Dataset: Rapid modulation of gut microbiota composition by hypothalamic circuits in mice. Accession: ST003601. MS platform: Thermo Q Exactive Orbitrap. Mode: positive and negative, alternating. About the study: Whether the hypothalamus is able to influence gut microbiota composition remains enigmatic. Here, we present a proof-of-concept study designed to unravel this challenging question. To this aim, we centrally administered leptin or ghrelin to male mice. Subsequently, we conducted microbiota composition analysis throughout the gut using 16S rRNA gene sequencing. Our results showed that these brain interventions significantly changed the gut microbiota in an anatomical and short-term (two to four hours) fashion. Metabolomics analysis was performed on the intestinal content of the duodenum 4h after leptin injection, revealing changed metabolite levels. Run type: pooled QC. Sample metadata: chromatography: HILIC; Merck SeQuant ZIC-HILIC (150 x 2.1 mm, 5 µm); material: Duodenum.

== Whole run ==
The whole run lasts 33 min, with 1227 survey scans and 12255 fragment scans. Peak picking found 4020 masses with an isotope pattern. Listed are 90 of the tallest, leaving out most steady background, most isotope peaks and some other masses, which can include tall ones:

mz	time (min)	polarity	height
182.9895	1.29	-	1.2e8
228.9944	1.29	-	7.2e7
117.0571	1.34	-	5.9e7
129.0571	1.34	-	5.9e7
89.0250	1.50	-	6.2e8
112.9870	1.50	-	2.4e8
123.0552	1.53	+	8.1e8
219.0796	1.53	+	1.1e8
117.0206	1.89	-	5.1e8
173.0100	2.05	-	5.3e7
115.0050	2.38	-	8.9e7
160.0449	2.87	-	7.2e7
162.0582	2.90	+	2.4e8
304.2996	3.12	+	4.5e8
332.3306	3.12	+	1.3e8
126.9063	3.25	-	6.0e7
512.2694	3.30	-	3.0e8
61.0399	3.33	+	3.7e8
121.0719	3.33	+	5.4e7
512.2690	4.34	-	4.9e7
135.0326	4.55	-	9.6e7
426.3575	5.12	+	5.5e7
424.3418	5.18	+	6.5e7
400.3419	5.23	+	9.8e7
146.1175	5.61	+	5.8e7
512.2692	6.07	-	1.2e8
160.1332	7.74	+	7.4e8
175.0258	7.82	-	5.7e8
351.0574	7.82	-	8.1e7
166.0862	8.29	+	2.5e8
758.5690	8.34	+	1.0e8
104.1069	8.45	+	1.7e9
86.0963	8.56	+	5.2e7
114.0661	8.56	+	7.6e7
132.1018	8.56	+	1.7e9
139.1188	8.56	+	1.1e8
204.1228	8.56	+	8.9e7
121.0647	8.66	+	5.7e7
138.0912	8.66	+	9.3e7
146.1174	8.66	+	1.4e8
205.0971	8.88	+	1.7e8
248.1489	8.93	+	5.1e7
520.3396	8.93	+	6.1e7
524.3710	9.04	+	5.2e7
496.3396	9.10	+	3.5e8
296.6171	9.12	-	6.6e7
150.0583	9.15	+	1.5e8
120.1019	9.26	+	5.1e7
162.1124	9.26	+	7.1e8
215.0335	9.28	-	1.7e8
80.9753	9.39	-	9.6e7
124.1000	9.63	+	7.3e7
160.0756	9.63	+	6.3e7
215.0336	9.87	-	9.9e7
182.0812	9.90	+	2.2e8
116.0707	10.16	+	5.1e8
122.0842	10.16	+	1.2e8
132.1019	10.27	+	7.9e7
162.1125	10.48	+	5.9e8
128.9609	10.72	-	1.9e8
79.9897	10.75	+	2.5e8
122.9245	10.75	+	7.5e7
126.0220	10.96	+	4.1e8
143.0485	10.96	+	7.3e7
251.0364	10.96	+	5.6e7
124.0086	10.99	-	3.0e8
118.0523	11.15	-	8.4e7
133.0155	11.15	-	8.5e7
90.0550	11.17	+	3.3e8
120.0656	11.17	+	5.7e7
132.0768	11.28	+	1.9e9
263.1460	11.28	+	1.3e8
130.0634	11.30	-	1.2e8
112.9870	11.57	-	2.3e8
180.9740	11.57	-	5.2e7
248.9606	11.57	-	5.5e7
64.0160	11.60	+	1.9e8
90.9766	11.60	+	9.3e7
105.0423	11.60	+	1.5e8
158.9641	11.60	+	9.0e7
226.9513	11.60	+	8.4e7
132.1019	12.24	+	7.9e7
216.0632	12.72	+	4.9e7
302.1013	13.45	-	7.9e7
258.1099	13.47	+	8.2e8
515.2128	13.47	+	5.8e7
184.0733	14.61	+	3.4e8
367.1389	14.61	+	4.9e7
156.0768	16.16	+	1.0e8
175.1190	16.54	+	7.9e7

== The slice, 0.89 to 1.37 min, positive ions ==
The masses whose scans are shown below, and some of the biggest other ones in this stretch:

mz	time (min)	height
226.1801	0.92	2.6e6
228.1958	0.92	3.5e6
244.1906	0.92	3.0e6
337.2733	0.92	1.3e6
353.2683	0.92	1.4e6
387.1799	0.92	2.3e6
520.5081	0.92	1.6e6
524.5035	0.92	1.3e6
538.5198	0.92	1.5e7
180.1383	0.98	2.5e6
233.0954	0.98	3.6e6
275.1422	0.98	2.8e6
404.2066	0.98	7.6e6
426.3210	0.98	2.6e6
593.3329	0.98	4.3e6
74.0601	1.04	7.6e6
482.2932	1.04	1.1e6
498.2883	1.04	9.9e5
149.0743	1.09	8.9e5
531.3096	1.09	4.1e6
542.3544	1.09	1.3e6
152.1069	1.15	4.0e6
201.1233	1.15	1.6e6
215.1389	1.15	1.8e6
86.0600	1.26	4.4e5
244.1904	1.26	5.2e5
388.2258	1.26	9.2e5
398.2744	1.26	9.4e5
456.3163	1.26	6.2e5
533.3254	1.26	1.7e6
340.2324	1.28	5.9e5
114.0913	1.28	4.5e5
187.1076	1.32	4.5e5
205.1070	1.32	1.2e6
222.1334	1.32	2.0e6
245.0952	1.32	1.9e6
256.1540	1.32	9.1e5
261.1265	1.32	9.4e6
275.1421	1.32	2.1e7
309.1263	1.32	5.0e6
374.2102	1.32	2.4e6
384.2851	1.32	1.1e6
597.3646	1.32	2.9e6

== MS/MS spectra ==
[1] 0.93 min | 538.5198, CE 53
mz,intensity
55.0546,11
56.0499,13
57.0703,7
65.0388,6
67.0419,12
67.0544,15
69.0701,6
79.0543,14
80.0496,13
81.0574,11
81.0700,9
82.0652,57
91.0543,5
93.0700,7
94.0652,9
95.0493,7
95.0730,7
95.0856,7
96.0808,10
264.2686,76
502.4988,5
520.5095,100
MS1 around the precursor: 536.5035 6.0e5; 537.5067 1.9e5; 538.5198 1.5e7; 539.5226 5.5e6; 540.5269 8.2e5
[M+H]+ of Cer 18:1;O2/16:0, C34H67NO3 (rule-based lipid annotation). Double-bond positions are not determined.
Fragment ions: 520.5095 C34H66NO2+ | 502.4988 C34H64NO+ | 264.2686 C18H34N+ | 96.0808 C6H10N+ | 95.0856 C7H11+ | 95.0493 C6H7O+ | 94.0652 C6H8N+ | 93.0700 C7H9+ | 91.0543 C7H7+ | 82.0652 C5H8N+ | 81.0700 C6H9+ | 80.0496 C5H6N+ | 79.0543 C6H7+ | 69.0701 C5H9+ | 67.0544 C5H7+ | 65.0388 C5H5+ | 57.0703 C4H9+ | 56.0499 C3H6N+ | 55.0546 C4H7+

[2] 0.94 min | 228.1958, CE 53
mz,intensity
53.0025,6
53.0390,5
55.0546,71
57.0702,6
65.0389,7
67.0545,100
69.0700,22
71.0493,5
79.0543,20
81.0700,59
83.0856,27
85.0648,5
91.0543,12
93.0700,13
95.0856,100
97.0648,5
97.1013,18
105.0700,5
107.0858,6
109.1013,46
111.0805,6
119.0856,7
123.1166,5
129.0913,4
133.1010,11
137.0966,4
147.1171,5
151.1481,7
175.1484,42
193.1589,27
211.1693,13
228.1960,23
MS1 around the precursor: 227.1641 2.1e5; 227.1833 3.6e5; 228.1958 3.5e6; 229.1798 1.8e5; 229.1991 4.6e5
Composition C13H26NO2+; not identified further.
Fragment ions: 228.1960 precursor | 211.1693 C13H23O2+ | 193.1589 C13H21O+ | 175.1484 C13H19+ | 151.1481 C11H19+ | 147.1171 C11H15+ | 133.1010 C10H13+ | 129.0913 C7H13O2+ | 123.1166 C9H15+ | 119.0856 C9H11+ | 111.0805 C7H11O+ | 109.1013 C8H13+ | 107.0858 C8H11+ | 105.0700 C8H9+ | 97.1013 C7H13+ | 97.0648 C6H9O+ | 95.0856 C7H11+ | 93.0700 C7H9+ | 91.0543 C7H7+ | 85.0648 C5H9O+ | 83.0856 C6H11+ | 81.0700 C6H9+ | 79.0543 C6H7+ | 71.0493 C4H7O+ | 69.0700 C5H9+ | 67.0545 C5H7+ | 65.0389 C5H5+ | 57.0702 C4H9+ | 55.0546 C4H7+ | 53.0390 C4H5+ | 53.0025 C3HO+

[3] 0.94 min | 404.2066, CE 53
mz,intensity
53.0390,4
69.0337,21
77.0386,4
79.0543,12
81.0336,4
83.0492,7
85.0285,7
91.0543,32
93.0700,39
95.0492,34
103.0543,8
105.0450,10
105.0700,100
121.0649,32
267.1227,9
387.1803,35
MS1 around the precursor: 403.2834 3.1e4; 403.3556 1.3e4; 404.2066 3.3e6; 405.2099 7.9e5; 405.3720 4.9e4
Ion C22H30NO6+, likely [M+NH4]+ of C22H26O6; structure open.
Fragment ions: 387.1803 C22H27O6+ | 267.1227 C14H19O5+ | 121.0649 C8H9O+ | 105.0700 C8H9+ | 103.0543 C8H7+ | 95.0492 C6H7O+ | 93.0700 C7H9+ | 91.0543 C7H7+ | 85.0285 C4H5O2+ | 83.0492 C5H7O+ | 81.0336 C5H5O+ | 79.0543 C6H7+ | 77.0386 C6H5+ | 69.0337 C4H5O+ | 53.0390 C4H5+
Candidates for C22H26O6 [M+NH4]+, with the chance of each: Cc1ccc(C2OC3COC(c4ccc(C)cc4)OC3C(C(O)CO)O2)cc1 47% | Cc1cccc(C2OC3COC(c4cccc(C)c4)OC3C(C(O)CO)O2)c1 6% | Cc1ccccc1C1OC2COC(c3ccccc3C)OC2C(C(O)CO)O1 5% | Cc1ccc(C2OCC(C3OC(c4ccc(C)cc4)OC3C(O)CO)O2)cc1 4% | not listed 38%

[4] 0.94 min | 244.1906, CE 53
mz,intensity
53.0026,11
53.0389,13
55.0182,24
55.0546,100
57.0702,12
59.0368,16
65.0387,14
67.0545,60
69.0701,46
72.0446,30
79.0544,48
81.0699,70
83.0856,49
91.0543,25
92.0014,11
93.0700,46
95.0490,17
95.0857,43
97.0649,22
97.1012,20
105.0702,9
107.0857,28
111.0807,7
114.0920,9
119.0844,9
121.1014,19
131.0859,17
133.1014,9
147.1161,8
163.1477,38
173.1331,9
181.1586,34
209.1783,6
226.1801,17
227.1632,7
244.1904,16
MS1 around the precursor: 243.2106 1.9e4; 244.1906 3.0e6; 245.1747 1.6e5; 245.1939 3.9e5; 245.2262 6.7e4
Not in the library, but it fragments like Brassylic acid (O=C(O)CCCCCCCCCCCC(=O)O) offset by -0.9840 = +HN -O. Likely C13H25NO3, observed as [M+H]+. Likely change: O replaced by NH (such as acid to amide). The link is tentative.
Fragment ions: 244.1904 precursor | 226.1801 C13H24NO2+ | 181.1586 C12H21O+ | 173.1331 C13H17+ | 163.1477 C12H19+ | 147.1161 C11H15+ | 131.0859 C10H11+ | 121.1014 C9H13+ | 114.0920 C6H12NO+ | 111.0807 C7H11O+ | 107.0857 C8H11+ | 105.0702 C8H9+ | 97.1012 C7H13+ | 97.0649 C6H9O+ | 95.0857 C7H11+ | 93.0700 C7H9+ | 91.0543 C7H7+ | 83.0856 C6H11+ | 81.0699 C6H9+ | 79.0544 C6H7+ | 69.0701 C5H9+ | 67.0545 C5H7+ | 57.0702 C4H9+ | 55.0546 C4H7+ | 55.0182 C3H3O+

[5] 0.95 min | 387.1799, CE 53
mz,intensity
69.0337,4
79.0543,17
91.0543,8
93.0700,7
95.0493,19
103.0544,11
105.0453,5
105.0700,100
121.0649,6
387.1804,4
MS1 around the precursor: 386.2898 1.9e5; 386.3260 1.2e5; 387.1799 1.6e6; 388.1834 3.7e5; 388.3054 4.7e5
Composition C22H27O6+; not identified further.
Fragment ions: 387.1804 precursor | 121.0649 C8H9O+ | 105.0700 C8H9+ | 103.0544 C8H7+ | 95.0493 C6H7O+ | 93.0700 C7H9+ | 91.0543 C7H7+ | 79.0543 C6H7+ | 69.0337 C4H5O+

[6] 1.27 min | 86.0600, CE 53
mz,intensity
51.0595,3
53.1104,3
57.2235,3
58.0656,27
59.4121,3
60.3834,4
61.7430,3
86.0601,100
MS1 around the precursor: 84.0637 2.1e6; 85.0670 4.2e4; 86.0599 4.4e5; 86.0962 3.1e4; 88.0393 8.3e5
Composition C4H8NO+; not identified further. This scan alone may not settle the call.
Fragment ions: 86.0601 precursor | 58.0656 C3H8N+

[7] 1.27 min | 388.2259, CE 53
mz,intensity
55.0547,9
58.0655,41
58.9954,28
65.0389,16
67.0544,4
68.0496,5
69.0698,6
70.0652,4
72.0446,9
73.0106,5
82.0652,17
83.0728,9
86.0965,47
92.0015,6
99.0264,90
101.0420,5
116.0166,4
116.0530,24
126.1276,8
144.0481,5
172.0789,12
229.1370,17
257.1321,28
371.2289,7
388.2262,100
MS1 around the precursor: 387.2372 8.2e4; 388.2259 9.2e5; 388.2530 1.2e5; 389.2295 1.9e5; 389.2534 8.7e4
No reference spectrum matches. Candidate ion formulas, none certain: C18H34N3O4S+ 0.53. Top candidate: [M+H]+ of C18H33N3O4S. Assuming C18H34N3O4S+: assigned product ions: 257.1321 C12H21N2O2S+, 229.1370 C11H21N2OS+, 172.0789 C8H14NOS+, 144.0481 C6H10NOS+, 126.1276 C8H16N+, 116.0530 C5H10NS+, 116.0166 C4H6NOS+, 101.0420 C5H9S+, 99.0264 C5H7S+, 86.0965 C5H12N+, 82.0652 C5H8N+, 73.0106 C3H5S+, 72.0446 C3H6NO+, 70.0652 C4H8N+, 69.0698 C5H9+, 68.0496 C4H6N+, 67.0544 C5H7+, 65.0389 C5H5+, 58.9954 C2H3S+, 58.0655 C3H8N+, 55.0547 C4H7+.

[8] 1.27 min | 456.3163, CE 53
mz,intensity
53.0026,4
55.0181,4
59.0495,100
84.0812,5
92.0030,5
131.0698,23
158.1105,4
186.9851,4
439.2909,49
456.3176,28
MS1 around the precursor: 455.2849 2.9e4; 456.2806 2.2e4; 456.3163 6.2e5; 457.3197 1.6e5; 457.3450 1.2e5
Ion formula probably C21H46NO9+.
Fragment ions: 456.3176 precursor | 439.2909 C21H43O9+ | 131.0698 C6H11O3+ | 59.0495 C3H7O+ | 55.0181 C3H3O+ | 53.0026 C3HO+

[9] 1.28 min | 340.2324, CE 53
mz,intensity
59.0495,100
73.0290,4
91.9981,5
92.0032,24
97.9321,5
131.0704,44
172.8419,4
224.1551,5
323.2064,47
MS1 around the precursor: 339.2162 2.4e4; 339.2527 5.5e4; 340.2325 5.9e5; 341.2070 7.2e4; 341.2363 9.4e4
Ion C15H34NO7+, likely [M+NH4]+ of C15H30O7; structure open. This scan alone may not settle the call.
Fragment ions: 323.2064 C15H31O7+ | 131.0704 C6H11O3+ | 73.0290 C3H5O2+ | 59.0495 C3H7O+
Candidates for C15H30O7 [M+NH4]+, with the chance of each: CC(O)COC(C)COC(C)COC(C)COC(C)C(=O)O (in silico) 15% | not listed 85%

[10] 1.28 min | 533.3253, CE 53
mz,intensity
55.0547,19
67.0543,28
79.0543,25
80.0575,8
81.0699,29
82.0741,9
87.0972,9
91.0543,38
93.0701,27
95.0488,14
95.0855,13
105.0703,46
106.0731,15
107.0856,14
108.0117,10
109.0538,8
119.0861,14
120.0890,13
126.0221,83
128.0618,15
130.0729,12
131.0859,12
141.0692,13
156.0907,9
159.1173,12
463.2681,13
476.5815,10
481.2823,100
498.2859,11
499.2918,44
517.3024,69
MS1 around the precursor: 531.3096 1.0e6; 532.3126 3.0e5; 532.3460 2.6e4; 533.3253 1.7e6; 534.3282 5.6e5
Ion formula probably C26H49N2O7S+.
Fragment ions: 159.1173 C12H15+ | 141.0692 C11H9+ | 131.0859 C10H11+ | 128.0618 C10H8+• | 126.0221 C2H8NO3S+ | 119.0861 C9H11+ | 108.0117 C2H6NO2S+ | 107.0856 C8H11+ | 105.0703 C8H9+ | 95.0855 C7H11+ | 95.0488 C6H7O+ | 93.0701 C7H9+ | 91.0543 C7H7+ | 81.0699 C6H9+ | 79.0543 C6H7+ | 67.0543 C5H7+ | 55.0547 C4H7+

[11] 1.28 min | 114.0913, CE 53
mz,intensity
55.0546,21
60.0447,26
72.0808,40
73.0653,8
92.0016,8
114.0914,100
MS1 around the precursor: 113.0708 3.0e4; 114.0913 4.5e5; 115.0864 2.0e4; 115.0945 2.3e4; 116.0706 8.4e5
Ion C6H12NO+, likely [M+H]+ of C6H11NO; structure open.
Fragment ions: 114.0914 precursor | 73.0653 C4H9O+ | 72.0808 C4H10N+ | 60.0447 C2H6NO+ | 55.0546 C4H7+
Candidates for C6H11NO [M+H]+, with the chance of each: 2,4,4-Trimethyl-2-oxazoline, CC1=NC(C)(C)CO1 12% | 1-(2,3-dimethylaziridin-1-yl)ethanone, CC(=O)N1C(C)C1C 8% | 2-propan-2-yl-2,5-dihydro-1,3-oxazole, CC(C)C1N=CCO1 5% | not listed 75%

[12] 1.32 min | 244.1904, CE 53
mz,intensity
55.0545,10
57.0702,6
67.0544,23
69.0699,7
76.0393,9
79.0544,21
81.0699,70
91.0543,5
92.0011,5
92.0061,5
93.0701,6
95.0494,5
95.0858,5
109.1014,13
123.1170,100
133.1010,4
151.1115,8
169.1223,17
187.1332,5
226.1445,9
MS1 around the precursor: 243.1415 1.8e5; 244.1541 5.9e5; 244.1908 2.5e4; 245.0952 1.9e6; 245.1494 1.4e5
Composition C13H26NO3+; not identified further.
Fragment ions: 187.1332 C10H19O3+ | 169.1223 C10H17O2+ | 151.1115 C10H15O+ | 133.1010 C10H13+ | 123.1170 C9H15+ | 109.1014 C8H13+ | 95.0858 C7H11+ | 95.0494 C6H7O+ | 93.0701 C7H9+ | 91.0543 C7H7+ | 81.0699 C6H9+ | 79.0544 C6H7+ | 76.0393 C2H6NO2+ | 69.0699 C5H9+ | 67.0544 C5H7+ | 57.0702 C4H9+ | 55.0545 C4H7+

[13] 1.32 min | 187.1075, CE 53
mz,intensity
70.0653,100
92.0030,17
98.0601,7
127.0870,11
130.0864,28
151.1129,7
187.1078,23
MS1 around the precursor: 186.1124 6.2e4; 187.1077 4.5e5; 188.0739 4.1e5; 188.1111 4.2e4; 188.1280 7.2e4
Ion C8H15N2O3+, likely [M+H]+ of C8H14N2O3; structure open.
Fragment ions: 187.1078 precursor | 130.0864 C6H12NO2+ | 127.0870 C6H11N2O+ | 98.0601 C5H8NO+ | 70.0653 C4H8N+

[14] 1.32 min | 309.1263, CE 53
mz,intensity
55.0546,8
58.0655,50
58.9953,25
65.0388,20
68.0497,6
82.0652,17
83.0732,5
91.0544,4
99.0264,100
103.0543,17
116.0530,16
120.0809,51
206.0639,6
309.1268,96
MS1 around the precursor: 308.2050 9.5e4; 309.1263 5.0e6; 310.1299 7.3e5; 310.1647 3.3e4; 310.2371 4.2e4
Ion C15H21N2O3S+, likely [M+H]+ of C15H20N2O3S; structure open. Likely class: Carboxylic acids and derivatives.
Fragment ions: 309.1268 precursor | 206.0639 C11H12NOS+ | 120.0809 C8H10N+ | 116.0530 C5H10NS+ | 103.0543 C8H7+ | 99.0264 C5H7S+ | 91.0544 C7H7+ | 82.0652 C5H8N+ | 68.0497 C4H6N+ | 65.0388 C5H5+ | 58.9953 C2H3S+ | 58.0655 C3H8N+ | 55.0546 C4H7+
Candidates for C15H20N2O3S [M+H]+, with the chance of each: CC1(C)NC(C(=O)NC(Cc2ccccc2)C(=O)O)CS1 (in silico) 20% | not listed 80%

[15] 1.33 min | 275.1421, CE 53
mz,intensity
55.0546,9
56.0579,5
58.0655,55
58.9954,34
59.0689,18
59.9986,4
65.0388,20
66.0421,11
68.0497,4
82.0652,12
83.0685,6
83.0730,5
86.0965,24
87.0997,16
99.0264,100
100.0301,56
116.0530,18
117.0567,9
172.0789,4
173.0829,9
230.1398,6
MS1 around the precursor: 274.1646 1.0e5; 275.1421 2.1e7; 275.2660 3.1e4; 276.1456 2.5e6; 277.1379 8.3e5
Ion C12H23N2O3S+, likely [M+H]+ of C12H22N2O3S; structure open.
Fragment ions: 172.0789 C8H14NOS+ | 116.0530 C5H10NS+ | 99.0264 C5H7S+ | 86.0965 C5H12N+ | 82.0652 C5H8N+ | 68.0497 C4H6N+ | 65.0388 C5H5+ | 58.9954 C2H3S+ | 58.0655 C3H8N+ | 55.0546 C4H7+
Candidates for C12H22N2O3S [M+H]+, with the chance of each: CCC(C)C(NC(=O)C1CSC(C)(C)N1)C(=O)O (in silico) 12% | CC(C)CC(NC(=O)C1CSC(C)(C)N1)C(=O)O (in silico) 6% | not listed 82%

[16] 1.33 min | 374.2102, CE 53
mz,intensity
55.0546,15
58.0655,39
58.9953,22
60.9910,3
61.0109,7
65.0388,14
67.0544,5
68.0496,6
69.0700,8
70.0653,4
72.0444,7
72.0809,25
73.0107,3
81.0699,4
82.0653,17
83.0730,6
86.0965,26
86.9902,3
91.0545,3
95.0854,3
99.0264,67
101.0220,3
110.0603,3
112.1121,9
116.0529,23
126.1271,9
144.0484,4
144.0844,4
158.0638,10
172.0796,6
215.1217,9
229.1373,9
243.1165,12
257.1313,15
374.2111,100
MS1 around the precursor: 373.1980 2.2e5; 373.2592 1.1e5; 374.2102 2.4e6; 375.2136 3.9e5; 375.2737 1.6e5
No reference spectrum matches. Candidate ion formulas, none certain: C17H32N3O4S+ 0.53. Top candidate: [M+H]+ of C17H31N3O4S. Assuming C17H32N3O4S+: assigned ions: 257.1313 C12H21N2O2S+, 243.1165 C11H19N2O2S+, 229.1373 C11H21N2OS+, 215.1217 C10H19N2OS+, 172.0796 C8H14NOS+, 158.0638 C7H12NOS+, 144.0844 C7H14NS+, 144.0484 C6H10NOS+, 126.1271 C8H16N+, 116.0529 C5H10NS+, 112.1121 C7H14N+, 110.0603 C6H8NO+, 99.0264 C5H7S+, 95.0854 C7H11+, 91.0545 C7H7+, 86.9902 C3H3OS+, 86.0965 C5H12N+, 82.0653 C5H8N+, 81.0699 C6H9+, 73.0107 C3H5S+, 72.0809 C4H10N+, 72.0444 C3H6NO+, 70.0653 C4H8N+, 69.0700 C5H9+, 68.0496 C4H6N+, 67.0544 C5H7+, 65.0388 C5H5+, 61.0109 C2H5S+, 58.9953 C2H3S+, 58.0655 C3H8N+, 55.0546 C4H7+.

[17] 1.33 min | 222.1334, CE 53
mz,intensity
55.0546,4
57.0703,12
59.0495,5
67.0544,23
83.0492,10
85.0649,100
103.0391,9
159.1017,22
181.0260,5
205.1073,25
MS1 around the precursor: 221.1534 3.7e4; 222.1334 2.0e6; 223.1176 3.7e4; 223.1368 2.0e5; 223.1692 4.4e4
Composition C9H20NO5+; not identified further.
Fragment ions: 205.1073 C9H17O5+ | 159.1017 C8H15O3+ | 103.0391 C4H7O3+ | 85.0649 C5H9O+ | 83.0492 C5H7O+ | 67.0544 C5H7+ | 59.0495 C3H7O+ | 57.0703 C4H9+ | 55.0546 C4H7+

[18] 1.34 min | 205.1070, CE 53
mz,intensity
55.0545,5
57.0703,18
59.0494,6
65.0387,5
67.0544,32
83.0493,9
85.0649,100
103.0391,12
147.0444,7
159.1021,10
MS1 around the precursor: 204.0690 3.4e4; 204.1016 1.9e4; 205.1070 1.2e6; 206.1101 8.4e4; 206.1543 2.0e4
Appears at about the same time as scan 17, whose fragments include this mass, so it may be a piece formed before the scan. From this scan alone: Composition C9H17O5+; not identified further.
Fragment ions: 159.1021 C8H15O3+ | 103.0391 C4H7O3+ | 85.0649 C5H9O+ | 83.0493 C5H7O+ | 67.0544 C5H7+ | 65.0387 C5H5+ | 59.0494 C3H7O+ | 57.0703 C4H9+ | 55.0545 C4H7+

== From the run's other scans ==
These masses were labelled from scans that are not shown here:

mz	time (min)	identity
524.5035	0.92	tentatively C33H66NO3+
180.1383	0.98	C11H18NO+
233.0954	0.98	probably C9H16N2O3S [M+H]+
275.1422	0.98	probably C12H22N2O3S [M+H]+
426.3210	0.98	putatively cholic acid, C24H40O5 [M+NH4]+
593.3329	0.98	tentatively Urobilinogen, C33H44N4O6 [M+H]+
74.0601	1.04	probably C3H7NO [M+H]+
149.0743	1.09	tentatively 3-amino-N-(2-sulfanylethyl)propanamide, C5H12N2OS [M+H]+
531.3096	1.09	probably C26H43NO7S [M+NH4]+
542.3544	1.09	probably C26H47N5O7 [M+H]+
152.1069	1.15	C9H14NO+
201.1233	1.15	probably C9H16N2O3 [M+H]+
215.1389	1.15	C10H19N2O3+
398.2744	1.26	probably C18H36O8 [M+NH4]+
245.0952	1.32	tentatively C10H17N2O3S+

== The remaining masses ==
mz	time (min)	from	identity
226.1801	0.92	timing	probably [M+H-H2O]+ of the molecule that gives 244.1906 (C13H25NO3)
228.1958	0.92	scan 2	C13H26NO2+
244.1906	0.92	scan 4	probably C13H25NO3 [M+H]+
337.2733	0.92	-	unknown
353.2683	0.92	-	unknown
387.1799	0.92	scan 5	C22H27O6+
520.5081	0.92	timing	probably [M+H-H2O]+ of the molecule that gives 538.5198 (Cer 18:1;O2/16:0)
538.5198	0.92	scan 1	Cer 18:1;O2/16:0, C34H67NO3 [M+H]+
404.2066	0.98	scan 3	probably C22H26O6 [M+NH4]+
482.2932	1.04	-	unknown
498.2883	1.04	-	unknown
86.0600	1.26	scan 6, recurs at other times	probably C4H8NO+ (perhaps background, or a peak's tail)
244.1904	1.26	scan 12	C13H26NO3+
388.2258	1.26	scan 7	unknown
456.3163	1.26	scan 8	tentatively C21H46NO9+
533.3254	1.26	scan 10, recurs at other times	tentatively C26H49N2O7S+ (perhaps background, or a peak's tail)
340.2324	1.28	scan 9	probably C15H30O7 [M+NH4]+
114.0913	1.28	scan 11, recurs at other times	probably C6H11NO [M+H]+ (perhaps background, or a peak's tail)
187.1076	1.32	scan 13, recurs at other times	probably C8H14N2O3 [M+H]+ (perhaps background, or a peak's tail)
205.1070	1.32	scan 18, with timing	C9H17O5+, probably an in-source fragment of the molecule that gives 222.1334 (C9H20NO5+)
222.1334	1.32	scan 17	C9H20NO5+
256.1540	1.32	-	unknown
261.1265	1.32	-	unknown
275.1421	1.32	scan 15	probably C12H22N2O3S [M+H]+
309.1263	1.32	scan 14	probably C15H20N2O3S [M+H]+
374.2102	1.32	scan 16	unknown
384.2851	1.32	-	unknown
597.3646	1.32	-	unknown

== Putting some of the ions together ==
- At 0.92 min, 2 masses probably come from one molecule, Cer 18:1;O2/16:0 (C34H67NO3): 538.5198 [M+H]+ and 520.5081 [M+H-H2O]+.
- At 0.92 min, 2 masses probably come from one molecule, C13H25NO3: 244.1906 [M+H]+ and 226.1801 [M+H-H2O]+.